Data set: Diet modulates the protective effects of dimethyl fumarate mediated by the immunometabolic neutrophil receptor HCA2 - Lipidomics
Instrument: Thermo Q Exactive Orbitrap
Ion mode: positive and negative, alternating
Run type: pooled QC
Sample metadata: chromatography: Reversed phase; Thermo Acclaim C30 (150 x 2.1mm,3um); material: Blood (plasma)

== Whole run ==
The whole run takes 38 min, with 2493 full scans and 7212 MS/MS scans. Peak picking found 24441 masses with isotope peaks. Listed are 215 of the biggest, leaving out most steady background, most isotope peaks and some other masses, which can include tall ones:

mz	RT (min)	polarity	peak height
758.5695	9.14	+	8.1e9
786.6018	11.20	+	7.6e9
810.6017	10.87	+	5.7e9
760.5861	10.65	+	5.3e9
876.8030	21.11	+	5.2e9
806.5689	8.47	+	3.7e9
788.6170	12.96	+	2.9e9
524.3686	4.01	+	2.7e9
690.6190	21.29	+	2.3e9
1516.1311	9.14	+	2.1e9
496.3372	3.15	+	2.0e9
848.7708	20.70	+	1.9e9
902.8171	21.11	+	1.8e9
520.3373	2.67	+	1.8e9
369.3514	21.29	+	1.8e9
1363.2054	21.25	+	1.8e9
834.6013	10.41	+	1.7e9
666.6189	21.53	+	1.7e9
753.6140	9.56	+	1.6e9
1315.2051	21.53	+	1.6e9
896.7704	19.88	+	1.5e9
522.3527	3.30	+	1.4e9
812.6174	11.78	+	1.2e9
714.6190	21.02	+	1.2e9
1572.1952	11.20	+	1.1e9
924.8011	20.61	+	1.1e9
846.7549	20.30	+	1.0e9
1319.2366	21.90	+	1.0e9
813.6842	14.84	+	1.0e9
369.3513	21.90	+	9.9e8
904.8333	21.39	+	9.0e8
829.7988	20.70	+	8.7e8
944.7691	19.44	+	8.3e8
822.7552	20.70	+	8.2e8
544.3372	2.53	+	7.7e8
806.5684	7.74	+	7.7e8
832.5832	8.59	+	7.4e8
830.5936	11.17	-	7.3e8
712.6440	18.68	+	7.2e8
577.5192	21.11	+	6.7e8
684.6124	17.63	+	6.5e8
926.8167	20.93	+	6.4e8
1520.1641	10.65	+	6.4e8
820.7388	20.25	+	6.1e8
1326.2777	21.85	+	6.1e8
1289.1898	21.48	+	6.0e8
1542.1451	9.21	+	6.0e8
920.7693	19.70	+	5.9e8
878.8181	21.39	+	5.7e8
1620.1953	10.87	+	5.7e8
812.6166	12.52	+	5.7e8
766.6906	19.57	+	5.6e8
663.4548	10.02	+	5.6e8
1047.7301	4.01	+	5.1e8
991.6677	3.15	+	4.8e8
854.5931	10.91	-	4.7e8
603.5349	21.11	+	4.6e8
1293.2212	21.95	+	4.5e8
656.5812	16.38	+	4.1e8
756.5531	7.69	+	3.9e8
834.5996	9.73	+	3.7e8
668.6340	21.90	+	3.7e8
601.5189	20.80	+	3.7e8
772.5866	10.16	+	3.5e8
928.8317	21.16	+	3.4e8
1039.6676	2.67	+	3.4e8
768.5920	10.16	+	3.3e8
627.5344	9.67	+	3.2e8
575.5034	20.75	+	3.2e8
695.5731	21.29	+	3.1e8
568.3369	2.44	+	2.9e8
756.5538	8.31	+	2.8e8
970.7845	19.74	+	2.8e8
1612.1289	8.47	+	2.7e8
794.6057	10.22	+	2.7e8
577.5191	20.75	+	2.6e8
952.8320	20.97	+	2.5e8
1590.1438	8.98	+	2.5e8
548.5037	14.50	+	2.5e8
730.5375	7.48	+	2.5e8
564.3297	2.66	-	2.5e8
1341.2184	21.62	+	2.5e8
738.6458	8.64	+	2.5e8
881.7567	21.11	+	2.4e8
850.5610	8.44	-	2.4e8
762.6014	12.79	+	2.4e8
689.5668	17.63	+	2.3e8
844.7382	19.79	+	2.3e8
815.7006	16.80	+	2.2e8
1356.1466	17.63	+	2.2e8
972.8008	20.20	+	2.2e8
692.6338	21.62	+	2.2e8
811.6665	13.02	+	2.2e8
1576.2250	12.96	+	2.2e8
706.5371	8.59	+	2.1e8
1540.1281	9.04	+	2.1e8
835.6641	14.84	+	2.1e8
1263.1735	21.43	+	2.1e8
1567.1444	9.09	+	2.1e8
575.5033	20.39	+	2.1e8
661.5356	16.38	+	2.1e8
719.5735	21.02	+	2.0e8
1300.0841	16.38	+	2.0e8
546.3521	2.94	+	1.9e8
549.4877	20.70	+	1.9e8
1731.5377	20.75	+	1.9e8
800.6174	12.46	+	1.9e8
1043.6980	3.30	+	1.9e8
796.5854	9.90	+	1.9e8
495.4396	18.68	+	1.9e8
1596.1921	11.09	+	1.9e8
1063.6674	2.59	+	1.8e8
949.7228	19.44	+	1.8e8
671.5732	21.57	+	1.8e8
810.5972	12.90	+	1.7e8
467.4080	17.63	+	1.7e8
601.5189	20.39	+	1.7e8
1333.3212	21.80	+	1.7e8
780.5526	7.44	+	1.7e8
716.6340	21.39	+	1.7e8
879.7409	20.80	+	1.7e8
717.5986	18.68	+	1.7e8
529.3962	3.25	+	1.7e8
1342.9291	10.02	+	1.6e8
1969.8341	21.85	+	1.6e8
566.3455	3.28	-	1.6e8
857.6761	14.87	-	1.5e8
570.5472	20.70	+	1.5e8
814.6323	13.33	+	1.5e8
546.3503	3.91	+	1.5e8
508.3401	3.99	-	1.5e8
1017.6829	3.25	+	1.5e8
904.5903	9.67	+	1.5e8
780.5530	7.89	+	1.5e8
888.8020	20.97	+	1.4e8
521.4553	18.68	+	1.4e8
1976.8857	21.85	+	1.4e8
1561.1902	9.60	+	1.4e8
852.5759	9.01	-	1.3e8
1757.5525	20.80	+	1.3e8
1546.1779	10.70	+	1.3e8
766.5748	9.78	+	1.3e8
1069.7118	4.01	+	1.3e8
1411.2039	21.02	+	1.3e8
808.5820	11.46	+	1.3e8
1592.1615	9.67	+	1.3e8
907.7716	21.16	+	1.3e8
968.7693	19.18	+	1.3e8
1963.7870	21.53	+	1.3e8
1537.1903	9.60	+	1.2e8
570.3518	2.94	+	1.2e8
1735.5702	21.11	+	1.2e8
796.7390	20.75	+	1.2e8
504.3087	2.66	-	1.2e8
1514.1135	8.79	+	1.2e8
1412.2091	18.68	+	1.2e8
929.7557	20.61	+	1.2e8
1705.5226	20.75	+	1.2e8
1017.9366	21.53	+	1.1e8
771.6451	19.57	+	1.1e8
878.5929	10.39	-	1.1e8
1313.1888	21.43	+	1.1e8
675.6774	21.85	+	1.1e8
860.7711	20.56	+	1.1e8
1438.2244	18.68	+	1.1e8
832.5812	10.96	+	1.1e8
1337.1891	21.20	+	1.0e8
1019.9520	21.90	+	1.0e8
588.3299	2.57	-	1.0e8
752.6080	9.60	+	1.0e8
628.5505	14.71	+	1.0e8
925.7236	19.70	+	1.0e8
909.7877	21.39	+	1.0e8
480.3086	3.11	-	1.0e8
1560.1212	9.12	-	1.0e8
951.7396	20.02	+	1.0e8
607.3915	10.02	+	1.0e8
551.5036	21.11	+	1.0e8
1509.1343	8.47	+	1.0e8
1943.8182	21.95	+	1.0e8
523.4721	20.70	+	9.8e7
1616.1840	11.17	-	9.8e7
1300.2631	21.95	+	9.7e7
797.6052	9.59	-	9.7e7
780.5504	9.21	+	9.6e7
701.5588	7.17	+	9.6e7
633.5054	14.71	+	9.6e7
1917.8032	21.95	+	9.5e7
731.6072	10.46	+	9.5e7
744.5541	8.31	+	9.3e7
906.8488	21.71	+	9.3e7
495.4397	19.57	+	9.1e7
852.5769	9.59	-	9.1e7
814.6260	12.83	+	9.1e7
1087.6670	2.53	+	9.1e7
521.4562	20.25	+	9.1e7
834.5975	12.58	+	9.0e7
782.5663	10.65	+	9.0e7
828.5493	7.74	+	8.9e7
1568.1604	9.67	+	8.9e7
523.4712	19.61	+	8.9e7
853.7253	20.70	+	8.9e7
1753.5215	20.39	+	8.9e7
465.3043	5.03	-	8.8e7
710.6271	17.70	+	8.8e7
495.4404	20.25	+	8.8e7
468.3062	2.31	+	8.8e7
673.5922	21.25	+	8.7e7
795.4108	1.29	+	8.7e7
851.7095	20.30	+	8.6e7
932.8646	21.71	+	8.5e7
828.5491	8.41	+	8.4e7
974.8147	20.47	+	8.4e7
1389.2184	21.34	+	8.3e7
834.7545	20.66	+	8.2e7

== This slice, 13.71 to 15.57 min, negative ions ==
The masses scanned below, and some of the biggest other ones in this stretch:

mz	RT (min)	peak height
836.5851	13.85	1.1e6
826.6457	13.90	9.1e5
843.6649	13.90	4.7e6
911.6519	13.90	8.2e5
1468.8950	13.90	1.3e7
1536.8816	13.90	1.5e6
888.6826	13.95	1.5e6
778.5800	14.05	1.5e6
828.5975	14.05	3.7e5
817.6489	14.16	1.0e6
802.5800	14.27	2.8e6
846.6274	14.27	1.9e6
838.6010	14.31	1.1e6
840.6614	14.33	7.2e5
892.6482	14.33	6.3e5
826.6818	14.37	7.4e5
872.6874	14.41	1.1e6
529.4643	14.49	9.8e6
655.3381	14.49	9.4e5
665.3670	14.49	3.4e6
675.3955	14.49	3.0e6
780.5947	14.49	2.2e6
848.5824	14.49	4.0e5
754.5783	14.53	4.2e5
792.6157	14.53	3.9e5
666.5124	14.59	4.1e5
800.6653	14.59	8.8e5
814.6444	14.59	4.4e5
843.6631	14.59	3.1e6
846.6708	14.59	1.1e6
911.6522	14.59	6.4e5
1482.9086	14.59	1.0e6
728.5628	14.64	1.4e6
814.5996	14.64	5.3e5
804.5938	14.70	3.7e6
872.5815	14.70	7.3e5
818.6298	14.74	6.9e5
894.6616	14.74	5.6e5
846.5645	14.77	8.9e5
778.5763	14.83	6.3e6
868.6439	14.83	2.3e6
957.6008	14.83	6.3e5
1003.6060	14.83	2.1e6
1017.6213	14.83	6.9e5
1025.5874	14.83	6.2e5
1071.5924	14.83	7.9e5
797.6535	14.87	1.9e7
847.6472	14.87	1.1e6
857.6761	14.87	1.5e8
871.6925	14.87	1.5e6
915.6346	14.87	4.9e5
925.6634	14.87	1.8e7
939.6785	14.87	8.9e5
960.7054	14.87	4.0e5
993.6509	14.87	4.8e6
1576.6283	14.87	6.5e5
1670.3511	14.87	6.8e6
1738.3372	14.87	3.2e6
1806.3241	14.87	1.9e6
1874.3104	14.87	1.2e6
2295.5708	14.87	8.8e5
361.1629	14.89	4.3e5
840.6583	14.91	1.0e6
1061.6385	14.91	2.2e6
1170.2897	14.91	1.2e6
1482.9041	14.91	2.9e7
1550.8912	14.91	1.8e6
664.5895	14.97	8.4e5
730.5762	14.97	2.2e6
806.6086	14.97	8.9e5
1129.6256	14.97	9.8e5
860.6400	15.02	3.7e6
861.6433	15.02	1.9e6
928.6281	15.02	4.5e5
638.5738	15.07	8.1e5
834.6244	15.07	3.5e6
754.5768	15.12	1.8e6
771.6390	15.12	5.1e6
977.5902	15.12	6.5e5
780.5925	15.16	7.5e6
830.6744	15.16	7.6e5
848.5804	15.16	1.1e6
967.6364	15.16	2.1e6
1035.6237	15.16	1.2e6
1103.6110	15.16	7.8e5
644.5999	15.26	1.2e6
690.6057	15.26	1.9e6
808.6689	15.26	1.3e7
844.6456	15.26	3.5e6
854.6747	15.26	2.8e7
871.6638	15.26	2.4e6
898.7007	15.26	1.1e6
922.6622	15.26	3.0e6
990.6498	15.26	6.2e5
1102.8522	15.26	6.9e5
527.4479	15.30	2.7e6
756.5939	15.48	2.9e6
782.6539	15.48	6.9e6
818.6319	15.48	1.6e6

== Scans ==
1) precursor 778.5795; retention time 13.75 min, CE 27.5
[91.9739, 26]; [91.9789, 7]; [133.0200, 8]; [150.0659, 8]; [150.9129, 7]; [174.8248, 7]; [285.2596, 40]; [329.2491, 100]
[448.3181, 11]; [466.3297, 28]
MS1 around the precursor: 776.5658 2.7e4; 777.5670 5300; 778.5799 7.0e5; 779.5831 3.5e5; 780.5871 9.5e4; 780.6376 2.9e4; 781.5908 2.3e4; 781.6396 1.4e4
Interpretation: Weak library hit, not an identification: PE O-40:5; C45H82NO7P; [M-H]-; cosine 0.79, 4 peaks. No formula scored well.

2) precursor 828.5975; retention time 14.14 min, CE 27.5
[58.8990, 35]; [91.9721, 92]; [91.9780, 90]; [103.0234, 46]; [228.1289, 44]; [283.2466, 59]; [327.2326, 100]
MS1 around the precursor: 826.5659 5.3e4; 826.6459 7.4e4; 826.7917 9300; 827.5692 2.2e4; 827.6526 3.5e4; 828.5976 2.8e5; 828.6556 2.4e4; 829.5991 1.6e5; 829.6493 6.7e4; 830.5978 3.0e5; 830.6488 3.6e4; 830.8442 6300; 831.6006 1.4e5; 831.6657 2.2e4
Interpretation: Ion formula probably C49H83NO7P-. This scan alone may not settle the call. Much of the strong signal is not assigned to this ion.

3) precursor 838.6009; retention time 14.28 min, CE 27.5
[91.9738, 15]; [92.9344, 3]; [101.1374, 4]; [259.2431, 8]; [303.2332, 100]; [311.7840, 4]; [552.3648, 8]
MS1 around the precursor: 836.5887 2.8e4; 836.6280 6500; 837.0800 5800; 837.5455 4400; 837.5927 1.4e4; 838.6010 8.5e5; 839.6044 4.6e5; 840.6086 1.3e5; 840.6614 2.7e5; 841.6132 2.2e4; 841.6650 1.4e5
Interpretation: C47H85NO9P-; most likely C46H84NO7P as [M+HCOO]-. No structure assigned.
Peaks: m/z 303.2332 C20H31O2-; m/z 259.2431 C19H31-

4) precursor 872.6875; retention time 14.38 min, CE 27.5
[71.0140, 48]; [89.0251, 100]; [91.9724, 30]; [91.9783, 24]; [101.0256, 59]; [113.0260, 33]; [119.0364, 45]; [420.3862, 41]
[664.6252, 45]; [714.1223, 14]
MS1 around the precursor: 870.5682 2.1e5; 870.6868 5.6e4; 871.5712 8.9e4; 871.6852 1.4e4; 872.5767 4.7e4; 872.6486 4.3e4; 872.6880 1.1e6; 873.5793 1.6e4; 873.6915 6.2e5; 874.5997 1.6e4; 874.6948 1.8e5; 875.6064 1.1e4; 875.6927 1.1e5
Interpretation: Ion formula probably C49H94NO11-.
Peaks: m/z 664.6252 C42H82NO4-; m/z 420.3862 C27H50NO2-; m/z 119.0364 C4H7O4-; m/z 101.0256 C4H5O3-; m/z 89.0251 C3H5O3-; m/z 71.0140 C3H3O2-

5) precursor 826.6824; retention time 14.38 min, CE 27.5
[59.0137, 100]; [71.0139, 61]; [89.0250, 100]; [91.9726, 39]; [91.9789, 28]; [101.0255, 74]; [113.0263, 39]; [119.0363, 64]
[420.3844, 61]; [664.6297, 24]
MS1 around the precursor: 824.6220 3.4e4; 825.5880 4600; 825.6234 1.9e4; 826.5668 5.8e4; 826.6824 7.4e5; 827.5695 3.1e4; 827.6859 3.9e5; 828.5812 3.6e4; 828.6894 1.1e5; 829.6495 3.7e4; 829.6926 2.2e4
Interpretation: Likely the lipid HexCer 42:1;O3 (C48H93NO9, [M-H]-). This scan alone may not settle the call.
Peaks: m/z 664.6297 C42H82NO4- (C6H10O5 lost); m/z 420.3844 C27H50NO2-; m/z 119.0363 C4H7O4-; m/z 101.0255 C4H5O3-; m/z 89.0250 C3H5O3-; m/z 71.0139 C3H3O2-; m/z 59.0137 C2H3O2-

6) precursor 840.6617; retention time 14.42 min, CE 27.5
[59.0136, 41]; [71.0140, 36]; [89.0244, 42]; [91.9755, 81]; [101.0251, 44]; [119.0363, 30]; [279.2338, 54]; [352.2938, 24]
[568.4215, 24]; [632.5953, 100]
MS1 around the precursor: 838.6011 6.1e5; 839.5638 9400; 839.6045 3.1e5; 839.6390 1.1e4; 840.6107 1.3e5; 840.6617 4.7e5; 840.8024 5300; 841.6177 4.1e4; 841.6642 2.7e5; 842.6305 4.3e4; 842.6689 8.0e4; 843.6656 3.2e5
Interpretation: Ion formula probably C48H90NO10-.
Peaks: m/z 632.5953 C45H76O-•; m/z 279.2338 C18H31O2-; m/z 119.0363 C4H7O4-; m/z 101.0251 C4H5O3-; m/z 89.0244 C3H5O3-; m/z 71.0140 C3H3O2-; m/z 59.0136 C2H3O2-

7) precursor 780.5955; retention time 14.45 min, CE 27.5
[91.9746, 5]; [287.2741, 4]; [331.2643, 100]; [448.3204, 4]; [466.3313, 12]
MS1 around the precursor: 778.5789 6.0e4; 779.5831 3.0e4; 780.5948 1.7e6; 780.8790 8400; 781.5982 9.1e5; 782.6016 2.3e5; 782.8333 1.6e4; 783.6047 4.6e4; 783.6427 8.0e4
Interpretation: Likely the lipid PE O-40:4 (C45H84NO7P, [M-H]-).
Peaks: m/z 466.3313 C23H49NO6P-; m/z 331.2643 C22H35O2-; m/z 287.2741 C21H35-

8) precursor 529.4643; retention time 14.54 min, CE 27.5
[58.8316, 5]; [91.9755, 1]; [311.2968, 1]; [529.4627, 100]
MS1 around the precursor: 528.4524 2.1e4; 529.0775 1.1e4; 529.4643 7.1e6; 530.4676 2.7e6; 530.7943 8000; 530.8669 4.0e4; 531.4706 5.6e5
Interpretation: Ion formula probably C35H61O3-. This scan alone may not settle the call.

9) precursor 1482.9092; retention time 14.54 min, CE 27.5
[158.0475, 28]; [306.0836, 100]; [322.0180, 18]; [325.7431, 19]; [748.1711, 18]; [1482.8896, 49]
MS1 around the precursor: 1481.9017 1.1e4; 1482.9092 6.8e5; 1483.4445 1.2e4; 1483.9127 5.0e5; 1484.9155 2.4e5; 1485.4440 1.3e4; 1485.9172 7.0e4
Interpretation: Ion formula probably C73H132N3O27-. Likely class: Sphingolipids. This scan alone may not settle the call.
Ranked candidates for C73H133N3O27 [M-H]-: 0.14 CCCCCCCCCCCCCC=CC(O)C(COC1OC(CO)C(OC2OC(CO)C(OC3OC(CO)C(O)C(O)C3NC(C)=O)C(OC3(C(=O)O)CC(O)C(NC(=O)CO)C(C(O)C(O)CO)O3)C2O)C(O)C1O)NC(=O)CCCCCCCCCCCCCCCCCCCCCCC; 0.03 GM2 t18:0/24:1, CCCCCCCCC=CCCCCCCCCCCCCCC(=O)NC(COC1OC(CO)C(OC2OC(CO)C(OC3OC(CO)C(O)C(O)C3NC(C)=O)C(OC3(C(=O)O)CC(O)C(NC(C)=O)C(C(O)C(O)CO)O3)C2O)C(O)C1O)C(O)C(O)CCCCCCCCCCCCCC; 0.83 none of these
Peaks: m/z 306.0836 C11H16NO9-; m/z 158.0475 C6H8NO4-

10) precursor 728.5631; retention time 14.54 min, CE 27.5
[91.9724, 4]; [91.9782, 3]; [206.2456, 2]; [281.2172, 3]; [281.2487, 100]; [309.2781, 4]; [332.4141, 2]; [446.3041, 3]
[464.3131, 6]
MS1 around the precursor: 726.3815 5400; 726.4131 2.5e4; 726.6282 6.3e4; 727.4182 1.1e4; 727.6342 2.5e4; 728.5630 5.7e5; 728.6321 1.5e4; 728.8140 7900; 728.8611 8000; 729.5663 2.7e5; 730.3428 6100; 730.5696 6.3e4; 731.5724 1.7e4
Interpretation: Ion formula probably C41H79NO7P-.
Peaks: m/z 281.2487 C18H33O2-

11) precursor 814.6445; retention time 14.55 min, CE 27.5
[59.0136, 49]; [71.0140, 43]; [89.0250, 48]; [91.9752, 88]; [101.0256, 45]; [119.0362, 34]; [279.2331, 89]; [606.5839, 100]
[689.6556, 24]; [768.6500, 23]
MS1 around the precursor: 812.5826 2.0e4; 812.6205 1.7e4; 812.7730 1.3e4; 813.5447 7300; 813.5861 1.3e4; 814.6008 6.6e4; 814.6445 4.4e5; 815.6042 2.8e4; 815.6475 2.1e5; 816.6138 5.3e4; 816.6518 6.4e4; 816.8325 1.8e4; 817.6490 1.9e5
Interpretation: Ion formula probably C46H88NO10-. Another ion of the same compound would help confirm this.
Peaks: m/z 606.5839 C39H76NO3-; m/z 279.2331 C18H31O2-; m/z 119.0362 C4H7O4-; m/z 101.0256 C4H5O3-; m/z 89.0250 C3H5O3-; m/z 71.0140 C3H3O2-; m/z 59.0136 C2H3O2-

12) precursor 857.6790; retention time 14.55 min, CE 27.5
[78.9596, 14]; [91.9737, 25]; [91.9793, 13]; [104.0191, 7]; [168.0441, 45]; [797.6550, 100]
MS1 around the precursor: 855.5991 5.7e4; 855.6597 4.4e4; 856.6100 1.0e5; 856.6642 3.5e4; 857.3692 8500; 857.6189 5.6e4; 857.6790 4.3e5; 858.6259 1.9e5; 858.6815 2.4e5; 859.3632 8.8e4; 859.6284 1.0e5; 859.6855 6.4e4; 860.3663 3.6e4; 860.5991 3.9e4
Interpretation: sphingomyelin; SM 42:2;O2; C47H93N2O6P; [M+HCOO]-.
Peaks: m/z 797.6550 C46H90N2O6P- (C2H4O2 lost); m/z 168.0441 C4H11NO4P-; m/z 78.9596 O3P-

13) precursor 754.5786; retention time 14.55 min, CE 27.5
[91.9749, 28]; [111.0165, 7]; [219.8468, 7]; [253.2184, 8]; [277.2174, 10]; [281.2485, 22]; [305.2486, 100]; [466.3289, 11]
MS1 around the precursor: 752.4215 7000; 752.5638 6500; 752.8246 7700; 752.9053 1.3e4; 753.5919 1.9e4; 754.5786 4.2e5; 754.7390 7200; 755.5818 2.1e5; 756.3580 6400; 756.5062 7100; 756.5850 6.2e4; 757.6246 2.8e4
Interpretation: C43H81NO7P-; most likely C43H82NO7P as [M-H]-. No structure assigned. This scan alone may not settle the call.
Peaks: m/z 466.3289 C23H49NO6P-; m/z 305.2486 C20H33O2-; m/z 281.2485 C18H33O2-; m/z 277.2174 C18H29O2-; m/z 253.2184 C16H29O2-

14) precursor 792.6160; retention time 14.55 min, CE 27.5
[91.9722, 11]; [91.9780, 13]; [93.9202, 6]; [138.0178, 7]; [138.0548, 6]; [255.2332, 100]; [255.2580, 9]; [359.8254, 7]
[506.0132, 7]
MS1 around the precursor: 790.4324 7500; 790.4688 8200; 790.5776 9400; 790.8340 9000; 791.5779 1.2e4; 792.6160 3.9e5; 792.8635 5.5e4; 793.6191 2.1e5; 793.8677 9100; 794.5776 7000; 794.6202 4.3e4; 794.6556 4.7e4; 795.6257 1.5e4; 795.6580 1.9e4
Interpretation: Tentatively the lipid PC O-33:0 (C41H84NO7P, [M+CH3COO]-).
Peaks: m/z 255.2332 C16H31O2-

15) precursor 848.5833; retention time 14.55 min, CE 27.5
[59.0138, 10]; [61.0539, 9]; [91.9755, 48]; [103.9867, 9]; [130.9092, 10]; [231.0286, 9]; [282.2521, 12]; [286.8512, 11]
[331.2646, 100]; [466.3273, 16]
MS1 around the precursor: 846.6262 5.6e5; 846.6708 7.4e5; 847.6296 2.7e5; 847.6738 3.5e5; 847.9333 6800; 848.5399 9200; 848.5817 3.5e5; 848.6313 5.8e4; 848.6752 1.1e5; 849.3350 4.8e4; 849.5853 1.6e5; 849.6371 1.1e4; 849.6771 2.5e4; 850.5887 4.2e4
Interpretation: Comes out with scan 7, and together they fit one molecule, C45H84NO7P, as [M-H]- there and [M-H+HCOONa]- here. Without that clue: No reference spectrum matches. No formula scored well. Low-mass fragments fit 59.0138 C2H3O2-.

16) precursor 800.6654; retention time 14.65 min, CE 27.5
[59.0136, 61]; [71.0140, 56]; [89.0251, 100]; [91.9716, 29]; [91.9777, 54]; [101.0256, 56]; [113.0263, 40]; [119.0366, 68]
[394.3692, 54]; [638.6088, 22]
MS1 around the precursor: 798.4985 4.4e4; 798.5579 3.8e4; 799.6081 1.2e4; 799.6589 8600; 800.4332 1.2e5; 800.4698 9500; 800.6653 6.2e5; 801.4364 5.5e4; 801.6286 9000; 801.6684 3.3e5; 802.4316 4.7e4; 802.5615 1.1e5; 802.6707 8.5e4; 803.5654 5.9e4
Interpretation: Tentatively the lipid HexCer 40:0;O3 (C46H91NO9, [M-H]-).
Peaks: m/z 638.6088 C40H80NO4- (C6H10O5 lost); m/z 394.3692 C25H48NO2-; m/z 101.0256 C4H5O3-; m/z 89.0251 C3H5O3-; m/z 71.0140 C3H3O2-; m/z 59.0136 C2H3O2-

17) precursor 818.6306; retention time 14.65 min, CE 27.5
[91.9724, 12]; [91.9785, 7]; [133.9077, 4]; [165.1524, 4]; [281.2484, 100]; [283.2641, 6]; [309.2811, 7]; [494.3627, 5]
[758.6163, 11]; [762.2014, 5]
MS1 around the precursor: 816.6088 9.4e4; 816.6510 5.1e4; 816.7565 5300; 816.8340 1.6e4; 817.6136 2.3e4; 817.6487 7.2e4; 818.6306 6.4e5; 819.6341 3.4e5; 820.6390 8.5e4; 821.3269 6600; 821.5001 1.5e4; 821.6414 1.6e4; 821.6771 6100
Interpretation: Tentatively the lipid PC O-36:1 (C44H88NO7P, [M+HCOO]-).
Peaks: m/z 494.3627 C25H53NO6P-; m/z 309.2811 C20H37O2-; m/z 283.2641 C18H35O2-; m/z 281.2484 C18H33O2-

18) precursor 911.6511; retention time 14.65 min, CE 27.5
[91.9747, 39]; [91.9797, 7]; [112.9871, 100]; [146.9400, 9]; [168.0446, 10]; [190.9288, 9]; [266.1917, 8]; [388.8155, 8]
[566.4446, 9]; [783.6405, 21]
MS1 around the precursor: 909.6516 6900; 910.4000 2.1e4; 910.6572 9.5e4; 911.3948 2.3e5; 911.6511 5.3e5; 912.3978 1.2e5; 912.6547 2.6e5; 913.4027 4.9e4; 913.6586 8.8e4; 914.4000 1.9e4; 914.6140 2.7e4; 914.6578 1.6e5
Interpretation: Likely the lipid SM 41:2;O2 (C46H91N2O6P, [M+CF3COO]-). Another ion of the same compound would help confirm this.
Peaks: m/z 112.9871 C2F3O2-

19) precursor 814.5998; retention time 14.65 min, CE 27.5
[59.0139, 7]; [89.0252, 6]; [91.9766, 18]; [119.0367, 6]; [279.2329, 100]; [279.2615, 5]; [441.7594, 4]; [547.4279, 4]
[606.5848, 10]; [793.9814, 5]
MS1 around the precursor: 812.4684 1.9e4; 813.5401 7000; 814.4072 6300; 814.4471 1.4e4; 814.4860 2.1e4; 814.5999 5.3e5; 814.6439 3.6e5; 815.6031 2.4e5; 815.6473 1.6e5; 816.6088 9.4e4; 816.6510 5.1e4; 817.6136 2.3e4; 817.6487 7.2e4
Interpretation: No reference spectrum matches. No formula scored well. Low-mass fragments fit 89.0252 C3H5O3-, 59.0139 C2H3O2-.

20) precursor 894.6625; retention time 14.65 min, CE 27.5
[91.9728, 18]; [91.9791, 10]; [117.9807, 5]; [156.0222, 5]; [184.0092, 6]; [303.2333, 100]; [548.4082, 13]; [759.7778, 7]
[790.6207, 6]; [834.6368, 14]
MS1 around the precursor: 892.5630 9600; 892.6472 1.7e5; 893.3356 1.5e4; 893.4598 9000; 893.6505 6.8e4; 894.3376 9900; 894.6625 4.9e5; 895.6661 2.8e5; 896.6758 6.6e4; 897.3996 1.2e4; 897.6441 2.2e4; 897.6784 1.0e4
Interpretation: C51H93NO9P-; most likely C50H92NO7P as [M+HCOO]-. No structure assigned.
Peaks: m/z 834.6368 C49H89NO7P- (C2H4O2 lost); m/z 548.4082 C29H59NO6P-; m/z 303.2333 C20H31O2-

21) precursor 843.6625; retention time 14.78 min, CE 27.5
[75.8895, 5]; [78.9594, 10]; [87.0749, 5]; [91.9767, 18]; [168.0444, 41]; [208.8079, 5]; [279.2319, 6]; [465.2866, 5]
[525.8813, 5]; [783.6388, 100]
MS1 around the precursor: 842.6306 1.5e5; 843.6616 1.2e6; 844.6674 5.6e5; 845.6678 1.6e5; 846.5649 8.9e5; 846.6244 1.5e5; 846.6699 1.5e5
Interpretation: Comes out with scan 18, and the two masses fit one molecule, C46H91N2O6P, as [M+CF3COO]- there and [M+HCOO]- here. Fragments are those of a sphingomyelin. Mass fits SM 41:2;O2, C46H91N2O6P, as [M+HCOO]-. Only the total of carbons and double bonds is known.
Peaks: m/z 783.6388 C45H88N2O6P- (C2H4O2 lost); m/z 279.2319 C13H31N2O4-; m/z 168.0444 C4H11NO4P-; m/z 78.9594 O3P-

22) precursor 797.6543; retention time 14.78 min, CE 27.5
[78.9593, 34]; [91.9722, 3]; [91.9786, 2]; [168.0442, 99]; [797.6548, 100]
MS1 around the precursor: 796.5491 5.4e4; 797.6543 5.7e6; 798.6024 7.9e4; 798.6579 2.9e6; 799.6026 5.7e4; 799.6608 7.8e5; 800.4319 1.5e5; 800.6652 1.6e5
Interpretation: This mass peaks at the same time as that of scan 12, which has this ion among its fragments, so it may be a piece formed before the scan. Without that clue: Likely the lipid SM 41:2;O2 (C46H91N2O6P, [M-H]-).
Peaks: m/z 797.6548 C46H90N2O6P- (precursor); m/z 168.0442 C4H11NO4P-; m/z 78.9593 O3P-

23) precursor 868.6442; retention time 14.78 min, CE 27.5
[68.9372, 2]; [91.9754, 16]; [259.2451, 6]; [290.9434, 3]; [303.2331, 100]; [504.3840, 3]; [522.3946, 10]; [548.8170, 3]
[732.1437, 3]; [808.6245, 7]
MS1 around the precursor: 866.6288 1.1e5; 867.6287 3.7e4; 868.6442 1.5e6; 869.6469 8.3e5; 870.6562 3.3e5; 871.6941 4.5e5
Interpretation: Likely the lipid PC O-40:4 (C48H90NO7P, [M+HCOO]-).
Peaks: m/z 808.6245 C47H87NO7P- (C2H4O2 lost); m/z 522.3946 C27H57NO6P-; m/z 303.2331 C20H31O2-; m/z 259.2451 C19H31-

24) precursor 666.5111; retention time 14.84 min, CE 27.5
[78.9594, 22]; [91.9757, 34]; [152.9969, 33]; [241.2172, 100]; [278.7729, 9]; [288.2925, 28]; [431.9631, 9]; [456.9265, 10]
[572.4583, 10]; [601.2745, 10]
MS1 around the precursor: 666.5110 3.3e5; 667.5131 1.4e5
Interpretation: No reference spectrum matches. Tentative formulas, best first: C35H73NO8P- 0.34.

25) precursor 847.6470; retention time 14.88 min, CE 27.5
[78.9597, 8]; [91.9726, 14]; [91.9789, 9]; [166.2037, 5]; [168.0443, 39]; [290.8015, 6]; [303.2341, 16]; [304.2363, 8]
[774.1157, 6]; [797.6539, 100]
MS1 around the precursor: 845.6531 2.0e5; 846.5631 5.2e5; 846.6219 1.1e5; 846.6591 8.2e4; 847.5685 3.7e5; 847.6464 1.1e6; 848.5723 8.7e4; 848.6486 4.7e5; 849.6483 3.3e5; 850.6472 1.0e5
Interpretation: This mass peaks at the same time as that of scan 12, and together they fit one molecule, C47H93N2O6P, as [M+HCOO]- there and [M+Cl]- here. Likely the lipid SM 42:2;O2 (C47H93N2O6P, [M+Cl]-).
Peaks: m/z 303.2341 C20H31O2-

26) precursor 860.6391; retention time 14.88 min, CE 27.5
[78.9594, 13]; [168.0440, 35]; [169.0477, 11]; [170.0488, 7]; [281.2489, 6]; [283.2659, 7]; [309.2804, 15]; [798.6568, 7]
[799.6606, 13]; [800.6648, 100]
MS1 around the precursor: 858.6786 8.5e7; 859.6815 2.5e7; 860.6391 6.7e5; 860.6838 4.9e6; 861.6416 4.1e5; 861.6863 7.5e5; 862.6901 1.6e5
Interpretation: Ion formula probably C47H91NO10P-. The spectrum may be mixed.

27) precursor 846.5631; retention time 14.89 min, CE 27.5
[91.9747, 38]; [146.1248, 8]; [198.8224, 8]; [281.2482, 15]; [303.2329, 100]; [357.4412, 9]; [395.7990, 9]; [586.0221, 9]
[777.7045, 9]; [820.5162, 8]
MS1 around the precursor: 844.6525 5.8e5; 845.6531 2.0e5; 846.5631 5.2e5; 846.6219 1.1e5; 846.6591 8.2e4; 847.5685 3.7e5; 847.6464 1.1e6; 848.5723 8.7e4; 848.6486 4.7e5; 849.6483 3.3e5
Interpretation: Ion formula probably C46H82NNaO9P-. Another ion of the same compound would help confirm this.

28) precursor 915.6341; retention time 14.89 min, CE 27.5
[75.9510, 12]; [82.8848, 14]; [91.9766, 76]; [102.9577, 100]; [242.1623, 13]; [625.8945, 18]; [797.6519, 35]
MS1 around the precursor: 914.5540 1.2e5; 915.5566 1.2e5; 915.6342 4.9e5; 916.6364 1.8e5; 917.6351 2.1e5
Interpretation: Ion formula probably C48H94ClN2NaO8P-. Another ion of the same compound would help confirm this.

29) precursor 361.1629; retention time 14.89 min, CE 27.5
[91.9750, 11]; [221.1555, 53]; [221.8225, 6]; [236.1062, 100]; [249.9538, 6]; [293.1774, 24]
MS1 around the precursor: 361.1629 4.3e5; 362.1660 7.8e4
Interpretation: C18H26NaO6-; most likely C17H26O4 as [M-H+HCOONa]-. No structure assigned. Another ion of the same compound would help confirm this.
Peaks: m/z 293.1774 C17H25O4- (CHNaO2 lost); m/z 236.1062 C13H16O4-•; m/z 221.1555 C14H21O2- (C4H5NaO4 lost)

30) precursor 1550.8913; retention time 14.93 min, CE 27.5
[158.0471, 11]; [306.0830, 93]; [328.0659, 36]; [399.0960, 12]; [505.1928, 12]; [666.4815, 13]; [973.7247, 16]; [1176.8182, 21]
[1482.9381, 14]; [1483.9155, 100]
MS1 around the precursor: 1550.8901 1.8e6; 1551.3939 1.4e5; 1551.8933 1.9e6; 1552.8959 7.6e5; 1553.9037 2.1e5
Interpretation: [M-H+HCOONa]- of C73H133N3O27; a weak lead is CCCCCCCCCCCCCC=CC(O)C(COC1OC(CO)C(OC2OC(CO)C(OC3OC(CO)C(O)C(O)C3NC(C)=O)C(OC3(C(=O)O)CC(O)C(NC(=O)CO)C(C(O)C(O)CO)O3)C2O)C(O)C1O)NC(=O)CCCCCCCCCCCCCCCCCCCCCCC or something close to it. Another ion of the same compound would help confirm this.
Peaks: m/z 158.0471 C6H8NO4-

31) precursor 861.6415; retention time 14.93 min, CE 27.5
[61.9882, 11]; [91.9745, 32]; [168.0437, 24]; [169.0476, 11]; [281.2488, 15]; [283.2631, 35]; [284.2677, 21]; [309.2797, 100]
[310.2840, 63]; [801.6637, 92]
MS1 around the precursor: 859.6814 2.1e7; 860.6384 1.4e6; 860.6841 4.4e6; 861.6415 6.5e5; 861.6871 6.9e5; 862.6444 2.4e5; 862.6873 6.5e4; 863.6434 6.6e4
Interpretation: Ion formula C47H91NO10P-; adduct and structure open. The selected precursor is its M+1 isotope peak. The spectrum may be mixed.

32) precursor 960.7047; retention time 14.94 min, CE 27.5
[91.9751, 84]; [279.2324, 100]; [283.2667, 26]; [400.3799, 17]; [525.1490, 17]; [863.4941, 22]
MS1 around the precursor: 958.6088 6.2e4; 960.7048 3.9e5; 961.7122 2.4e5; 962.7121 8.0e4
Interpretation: Ion formula probably C56H99NO9P-.
Peaks: m/z 400.3799 C24H50NO3-; m/z 283.2667 C18H35O2-; m/z 279.2324 C18H31O2-

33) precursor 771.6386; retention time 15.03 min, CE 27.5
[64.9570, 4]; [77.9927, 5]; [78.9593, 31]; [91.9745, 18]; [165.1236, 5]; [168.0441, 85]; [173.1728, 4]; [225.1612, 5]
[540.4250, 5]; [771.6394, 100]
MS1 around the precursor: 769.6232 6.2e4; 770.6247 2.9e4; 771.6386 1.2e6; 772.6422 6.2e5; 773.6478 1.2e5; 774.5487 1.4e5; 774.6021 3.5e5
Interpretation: C44H88N2O6P-; most likely C44H89N2O6P as [M-H]-. No structure assigned. Likely class: Sphingolipids.
Peaks: m/z 771.6394 C44H88N2O6P- (precursor); m/z 225.1612 C12H21N2O2-; m/z 168.0441 C4H11NO4P-; m/z 78.9593 O3P-

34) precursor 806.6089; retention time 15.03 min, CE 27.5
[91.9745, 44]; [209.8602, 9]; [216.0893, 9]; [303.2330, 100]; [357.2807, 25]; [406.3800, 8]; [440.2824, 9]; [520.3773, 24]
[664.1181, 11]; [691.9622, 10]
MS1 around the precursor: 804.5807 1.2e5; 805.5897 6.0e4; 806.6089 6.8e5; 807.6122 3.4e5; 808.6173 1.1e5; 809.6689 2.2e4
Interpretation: C47H85NO7P-; most likely C47H86NO7P as [M-H]-. No structure assigned. This scan alone may not settle the call.
Peaks: m/z 520.3773 C27H55NO6P-; m/z 357.2807 C24H37O2-; m/z 303.2330 C20H31O2-

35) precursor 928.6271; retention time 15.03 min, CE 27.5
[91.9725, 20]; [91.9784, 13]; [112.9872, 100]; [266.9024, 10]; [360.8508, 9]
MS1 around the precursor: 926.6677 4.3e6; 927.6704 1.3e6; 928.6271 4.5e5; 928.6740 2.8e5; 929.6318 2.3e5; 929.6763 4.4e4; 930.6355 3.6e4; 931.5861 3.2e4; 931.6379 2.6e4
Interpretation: Ion formula probably C48H92NNaO12P-. Another ion of the same compound would help confirm this.
Peaks: m/z 112.9872 C2H2NaO4-

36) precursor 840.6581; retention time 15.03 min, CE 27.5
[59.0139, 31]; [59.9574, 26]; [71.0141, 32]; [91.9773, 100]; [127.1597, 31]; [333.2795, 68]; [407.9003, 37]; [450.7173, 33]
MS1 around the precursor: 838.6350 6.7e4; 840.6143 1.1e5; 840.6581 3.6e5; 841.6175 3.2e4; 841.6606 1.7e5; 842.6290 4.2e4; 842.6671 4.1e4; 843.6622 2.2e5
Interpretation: Ion formula probably C48H90NO10-. Much of the strong signal is not assigned to this ion.

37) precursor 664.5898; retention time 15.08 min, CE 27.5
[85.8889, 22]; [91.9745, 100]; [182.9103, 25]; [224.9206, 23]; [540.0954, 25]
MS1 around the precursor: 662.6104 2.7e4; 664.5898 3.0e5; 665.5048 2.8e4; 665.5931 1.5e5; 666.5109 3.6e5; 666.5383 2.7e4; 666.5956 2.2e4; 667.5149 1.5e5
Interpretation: Likely inorganic or metal-containing ion.

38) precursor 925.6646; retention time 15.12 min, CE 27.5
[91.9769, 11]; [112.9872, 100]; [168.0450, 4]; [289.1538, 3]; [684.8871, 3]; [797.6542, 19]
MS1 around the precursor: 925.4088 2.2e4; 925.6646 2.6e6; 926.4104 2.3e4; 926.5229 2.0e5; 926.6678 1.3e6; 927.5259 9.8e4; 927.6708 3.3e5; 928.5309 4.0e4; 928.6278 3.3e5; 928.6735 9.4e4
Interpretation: This mass peaks at the same time as that of scan 12, and together they fit one molecule, C47H93N2O6P, as [M+HCOO]- there and [M+HCOO+HCOONa]- here. That would make the ion C49H95N2NaO10P-.
Peaks: m/z 112.9872 C2H2NaO4-

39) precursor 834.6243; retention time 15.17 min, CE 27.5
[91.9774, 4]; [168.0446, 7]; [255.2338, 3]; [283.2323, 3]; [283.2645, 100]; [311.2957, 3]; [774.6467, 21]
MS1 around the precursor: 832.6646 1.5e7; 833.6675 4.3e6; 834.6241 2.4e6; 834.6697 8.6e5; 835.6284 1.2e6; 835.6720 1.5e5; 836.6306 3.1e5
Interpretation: Likely the lipid PC 36:0 (C44H88NO8P, [M+HCOO]-).
Peaks: m/z 283.2645 C18H35O2-; m/z 168.0446 C4H11NO4P-

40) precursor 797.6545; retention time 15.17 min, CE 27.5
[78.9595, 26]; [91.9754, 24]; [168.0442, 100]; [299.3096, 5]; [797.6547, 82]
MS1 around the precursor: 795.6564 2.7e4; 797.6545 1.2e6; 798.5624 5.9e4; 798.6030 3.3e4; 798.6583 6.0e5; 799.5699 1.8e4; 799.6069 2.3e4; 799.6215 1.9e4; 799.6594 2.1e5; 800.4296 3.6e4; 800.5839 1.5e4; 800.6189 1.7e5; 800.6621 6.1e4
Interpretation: This mass peaks at the same time as that of scan 12, whose fragments include this mass, so it may be a piece formed before the scan. From this scan alone: Likely the lipid SM 41:2;O2 (C46H91N2O6P, [M-H]-).
Peaks: m/z 797.6547 C46H90N2O6P- (precursor); m/z 299.3096 C18H39N2O-; m/z 168.0442 C4H11NO4P-; m/z 78.9595 O3P-

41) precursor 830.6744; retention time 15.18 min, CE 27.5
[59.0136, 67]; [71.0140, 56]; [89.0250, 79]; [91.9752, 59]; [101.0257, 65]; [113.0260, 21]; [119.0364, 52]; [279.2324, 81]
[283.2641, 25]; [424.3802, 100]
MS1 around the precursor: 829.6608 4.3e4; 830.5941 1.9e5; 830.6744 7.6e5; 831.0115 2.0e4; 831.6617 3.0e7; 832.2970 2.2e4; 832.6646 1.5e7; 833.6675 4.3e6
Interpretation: Likely the lipid HexCer 41:0;O4 (C47H93NO10, [M-H]-).
Peaks: m/z 424.3802 C26H50NO3-; m/z 283.2641 C18H35O2-; m/z 279.2324 C18H31O2-; m/z 119.0364 C4H7O4-; m/z 113.0260 C5H5O3-; m/z 101.0257 C4H5O3-; m/z 89.0250 C3H5O3-; m/z 71.0140 C3H3O2-; m/z 59.0136 C2H3O2-

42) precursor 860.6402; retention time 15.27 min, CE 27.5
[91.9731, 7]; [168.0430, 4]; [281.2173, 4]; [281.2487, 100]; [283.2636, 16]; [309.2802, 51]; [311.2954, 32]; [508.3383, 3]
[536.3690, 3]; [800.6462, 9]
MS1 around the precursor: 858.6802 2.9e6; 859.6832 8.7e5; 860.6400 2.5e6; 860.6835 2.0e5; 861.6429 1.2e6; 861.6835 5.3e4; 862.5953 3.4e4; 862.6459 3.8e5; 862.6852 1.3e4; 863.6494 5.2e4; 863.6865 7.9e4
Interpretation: C47H91NO10P-; most likely C46H90NO8P as [M+HCOO]-. No structure assigned. Likely class: Glycerophospholipids.
Peaks: m/z 311.2954 C20H39O2-; m/z 309.2802 C20H37O2-; m/z 283.2636 C18H35O2-; m/z 281.2487 C18H33O2-

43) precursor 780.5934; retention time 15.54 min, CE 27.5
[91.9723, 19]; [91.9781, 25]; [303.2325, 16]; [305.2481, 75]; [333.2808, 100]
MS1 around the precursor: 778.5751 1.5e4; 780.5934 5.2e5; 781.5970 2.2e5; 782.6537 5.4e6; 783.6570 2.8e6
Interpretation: C45H83NO7P-; most likely C45H84NO7P as [M-H]-. No structure assigned. Likely class: Glycerophospholipids.
Peaks: m/z 333.2808 C22H37O2-; m/z 305.2481 C20H33O2-; m/z 303.2325 C20H31O2-

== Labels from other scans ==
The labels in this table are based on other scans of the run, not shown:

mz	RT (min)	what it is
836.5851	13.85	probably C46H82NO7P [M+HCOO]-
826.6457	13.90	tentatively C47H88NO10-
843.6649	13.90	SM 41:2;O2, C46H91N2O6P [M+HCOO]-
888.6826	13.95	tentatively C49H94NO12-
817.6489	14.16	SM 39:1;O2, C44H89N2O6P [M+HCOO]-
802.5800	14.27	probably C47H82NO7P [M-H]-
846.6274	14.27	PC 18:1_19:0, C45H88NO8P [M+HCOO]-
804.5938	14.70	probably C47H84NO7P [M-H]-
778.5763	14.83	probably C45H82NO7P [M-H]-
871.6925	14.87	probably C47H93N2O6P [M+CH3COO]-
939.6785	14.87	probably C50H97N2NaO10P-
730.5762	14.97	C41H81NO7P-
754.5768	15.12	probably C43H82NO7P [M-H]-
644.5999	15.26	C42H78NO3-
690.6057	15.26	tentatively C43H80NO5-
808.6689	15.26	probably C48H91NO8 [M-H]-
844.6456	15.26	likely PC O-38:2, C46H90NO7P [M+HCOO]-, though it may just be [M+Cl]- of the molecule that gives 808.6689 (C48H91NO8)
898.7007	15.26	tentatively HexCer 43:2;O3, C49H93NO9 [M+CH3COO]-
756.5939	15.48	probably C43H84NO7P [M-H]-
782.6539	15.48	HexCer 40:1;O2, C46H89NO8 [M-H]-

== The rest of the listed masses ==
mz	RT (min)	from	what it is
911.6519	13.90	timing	probably [M+HCOO+HCOONa]- of the molecule that gives 843.6649 (SM 41:2;O2)
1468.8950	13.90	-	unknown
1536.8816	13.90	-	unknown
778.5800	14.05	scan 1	unknown
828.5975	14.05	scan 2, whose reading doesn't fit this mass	unknown
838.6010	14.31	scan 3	probably C46H84NO7P [M+HCOO]-
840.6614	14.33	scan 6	tentatively C48H90NO10-
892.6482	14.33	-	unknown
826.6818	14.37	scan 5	likely HexCer 42:1;O3, C48H93NO9 [M-H]-
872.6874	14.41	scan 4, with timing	probably [M+HCOO]- of the molecule that gives 826.6818 (likely HexCer 42:1;O3)
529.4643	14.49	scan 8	tentatively C35H61O3-
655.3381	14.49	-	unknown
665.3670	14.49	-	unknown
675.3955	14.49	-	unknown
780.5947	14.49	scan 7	likely PE O-40:4, C45H84NO7P [M-H]-
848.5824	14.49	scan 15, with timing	probably [M-H+HCOONa]- of the molecule that gives 780.5947 (likely PE O-40:4)
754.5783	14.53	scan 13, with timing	probably C43H82NO7P [M-H]-, though it may just be [M+Na-2H]- of the molecule that gives 792.6157 (tentatively PC O-33:0)
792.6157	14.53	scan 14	tentatively PC O-33:0, C41H84NO7P [M+CH3COO]-
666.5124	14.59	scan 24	unknown
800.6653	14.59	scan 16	tentatively HexCer 40:0;O3, C46H91NO9 [M-H]-
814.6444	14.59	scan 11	tentatively C46H88NO10-
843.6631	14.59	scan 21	SM 41:2;O2, C46H91N2O6P [M+HCOO]-
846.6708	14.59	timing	probably [M+HCOO]- of the molecule that gives 800.6653 (tentatively HexCer 40:0;O3)
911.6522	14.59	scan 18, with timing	likely SM 41:2;O2, C46H91N2O6P [M+CF3COO]-, though it may just be [M+HCOO+HCOONa]- of the molecule that gives 843.6631 (SM 41:2;O2)
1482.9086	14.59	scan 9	tentatively C73H132N3O27-
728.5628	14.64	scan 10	tentatively C41H79NO7P-
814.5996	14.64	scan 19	unknown
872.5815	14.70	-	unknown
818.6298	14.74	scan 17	tentatively PC O-36:1, C44H88NO7P [M+HCOO]-
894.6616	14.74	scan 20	probably C50H92NO7P [M+HCOO]-
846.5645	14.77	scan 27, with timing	probably [M-H+HCOONa]- of the molecule that gives 778.5763 (C45H82NO7P)
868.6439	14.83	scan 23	likely PC O-40:4, C48H90NO7P [M+HCOO]-
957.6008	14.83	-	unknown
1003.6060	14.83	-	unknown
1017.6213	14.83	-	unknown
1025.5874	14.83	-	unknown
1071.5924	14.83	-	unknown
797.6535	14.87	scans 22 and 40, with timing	likely SM 41:2;O2, C46H91N2O6P [M-H]-, though it may just be an in-source fragment of the molecule that gives 857.6761 (SM 42:2;O2)
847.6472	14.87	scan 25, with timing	probably [M+Cl]- of the molecule that gives 857.6761 (SM 42:2;O2)
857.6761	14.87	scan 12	SM 42:2;O2, C47H93N2O6P [M+HCOO]-
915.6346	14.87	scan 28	tentatively C48H94ClN2NaO8P-
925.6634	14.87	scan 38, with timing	probably [M+HCOO+HCOONa]- of the molecule that gives 857.6761 (SM 42:2;O2)
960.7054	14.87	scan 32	tentatively C56H99NO9P-
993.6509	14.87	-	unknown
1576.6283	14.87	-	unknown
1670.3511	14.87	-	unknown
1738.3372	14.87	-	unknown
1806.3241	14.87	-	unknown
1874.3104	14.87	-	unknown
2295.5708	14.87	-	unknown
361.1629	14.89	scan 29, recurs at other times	probably C17H26O4 [M-H+HCOONa]- (perhaps background, or a peak's tail)
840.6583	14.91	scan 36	tentatively C48H90NO10- (the spectrum may be mixed)
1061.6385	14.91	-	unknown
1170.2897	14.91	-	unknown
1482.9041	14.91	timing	probably [M-H]- of the molecule that gives 1550.8912 (C73H133N3O27)
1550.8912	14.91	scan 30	tentatively CCCCCCCCCCCCCC=CC(O)C(COC1OC(CO)C(OC2OC(CO)C(OC3OC(CO)C(O)C(O)C3NC(C)=O)C(OC3(C(=O)O)CC(O)C(NC(=O)CO)C(C(O)C(O)CO)O3)C2O)C(O)C1O)NC(=O)CCCCCCCCCCCCCCCCCCCCCCC or an isomer, C73H133N3O27 [M-H+HCOONa]-
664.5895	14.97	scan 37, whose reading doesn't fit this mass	unknown
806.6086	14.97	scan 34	probably C47H86NO7P [M-H]-
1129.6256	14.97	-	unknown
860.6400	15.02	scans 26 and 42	probably C46H90NO8P [M+HCOO]-
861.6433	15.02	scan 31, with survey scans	probably an isotope peak of 860.6400
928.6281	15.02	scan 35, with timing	probably [M+HCOO+HCOONa]- of the molecule that gives 860.6400 (C46H90NO8P)
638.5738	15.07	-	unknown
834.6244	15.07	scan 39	likely PC 36:0, C44H88NO8P [M+HCOO]-
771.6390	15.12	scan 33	probably C44H89N2O6P [M-H]-
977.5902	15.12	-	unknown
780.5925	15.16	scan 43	probably C45H84NO7P [M-H]-
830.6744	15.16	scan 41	likely HexCer 41:0;O4, C47H93NO10 [M-H]-
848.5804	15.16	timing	probably [M-H+HCOONa]- of the molecule that gives 780.5925 (C45H84NO7P)
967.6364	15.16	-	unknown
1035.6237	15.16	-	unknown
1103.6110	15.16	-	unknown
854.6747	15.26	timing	probably [M+HCOO]- of the molecule that gives 808.6689 (C48H91NO8)
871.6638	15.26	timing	probably [M+NO3]- of the molecule that gives 808.6689 (C48H91NO8)
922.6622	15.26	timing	probably [M+CF3COO]- of the molecule that gives 808.6689 (C48H91NO8)
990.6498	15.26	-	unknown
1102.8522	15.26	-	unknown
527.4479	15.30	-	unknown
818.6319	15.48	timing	probably [M+Cl]- of the molecule that gives 782.6539 (HexCer 40:1;O2)

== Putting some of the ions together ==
- At 13.90 min, 2 masses probably come from one molecule, SM 41:2;O2 (C46H91N2O6P): 843.6649 [M+HCOO]- and 911.6519 [M+HCOO+HCOONa]-.
- At 14.37 min, 2 masses probably come from one molecule, likely HexCer 42:1;O3 (C48H93NO9): 826.6818 [M-H]- and 872.6874 [M+HCOO]-.
- At 14.49 min, 2 masses probably come from one molecule, likely PE O-40:4 (C45H84NO7P): 780.5947 [M-H]- and 848.5824 [M-H+HCOONa]-.
- At 14.59 min, 2 masses probably come from one molecule, tentatively HexCer 40:0;O3 (C46H91NO9): 800.6653 [M-H]- and 846.6708 [M+HCOO]-.
- At 14.83 min, 2 masses probably come from one molecule, C45H82NO7P: 778.5763 [M-H]- and 846.5645 [M-H+HCOONa]-.
- At 14.87 min, 3 masses probably come from one molecule, SM 42:2;O2 (C47H93N2O6P): 857.6761 [M+HCOO]-, 847.6472 [M+Cl]- and 925.6634 [M+HCOO+HCOONa]-.
- At 14.91 min, 2 masses probably come from one molecule, tentatively CCCCCCCCCCCCCC=CC(O)C(COC1OC(CO)C(OC2OC(CO)C(OC3OC(CO)C(O)C(O)C3NC(C)=O)C(OC3(C(=O)O)CC(O)C(NC(=O)CO)C(C(O)C(O)CO)O3)C2O)C(O)C1O)NC(=O)CCCCCCCCCCCCCCCCCCCCCCC or an isomer (C73H133N3O27): 1550.8912 [M-H+HCOONa]- and 1482.9041 [M-H]-.
- At 15.02 min, 2 masses probably come from one molecule, C46H90NO8P: 860.6400 [M+HCOO]- and 928.6281 [M+HCOO+HCOONa]-.
- At 15.16 min, 2 masses probably come from one molecule, C45H84NO7P: 780.5925 [M-H]- and 848.5804 [M-H+HCOONa]-.
- At 15.26 min, 4 masses probably come from one molecule, C48H91NO8: 808.6689 [M-H]-, 854.6747 [M+HCOO]-, 871.6638 [M+NO3]- and 922.6622 [M+CF3COO]-.
- At 15.48 min, 2 masses probably come from one molecule, HexCer 40:1;O2 (C46H89NO8): 782.6539 [M-H]- and 818.6319 [M+Cl]-.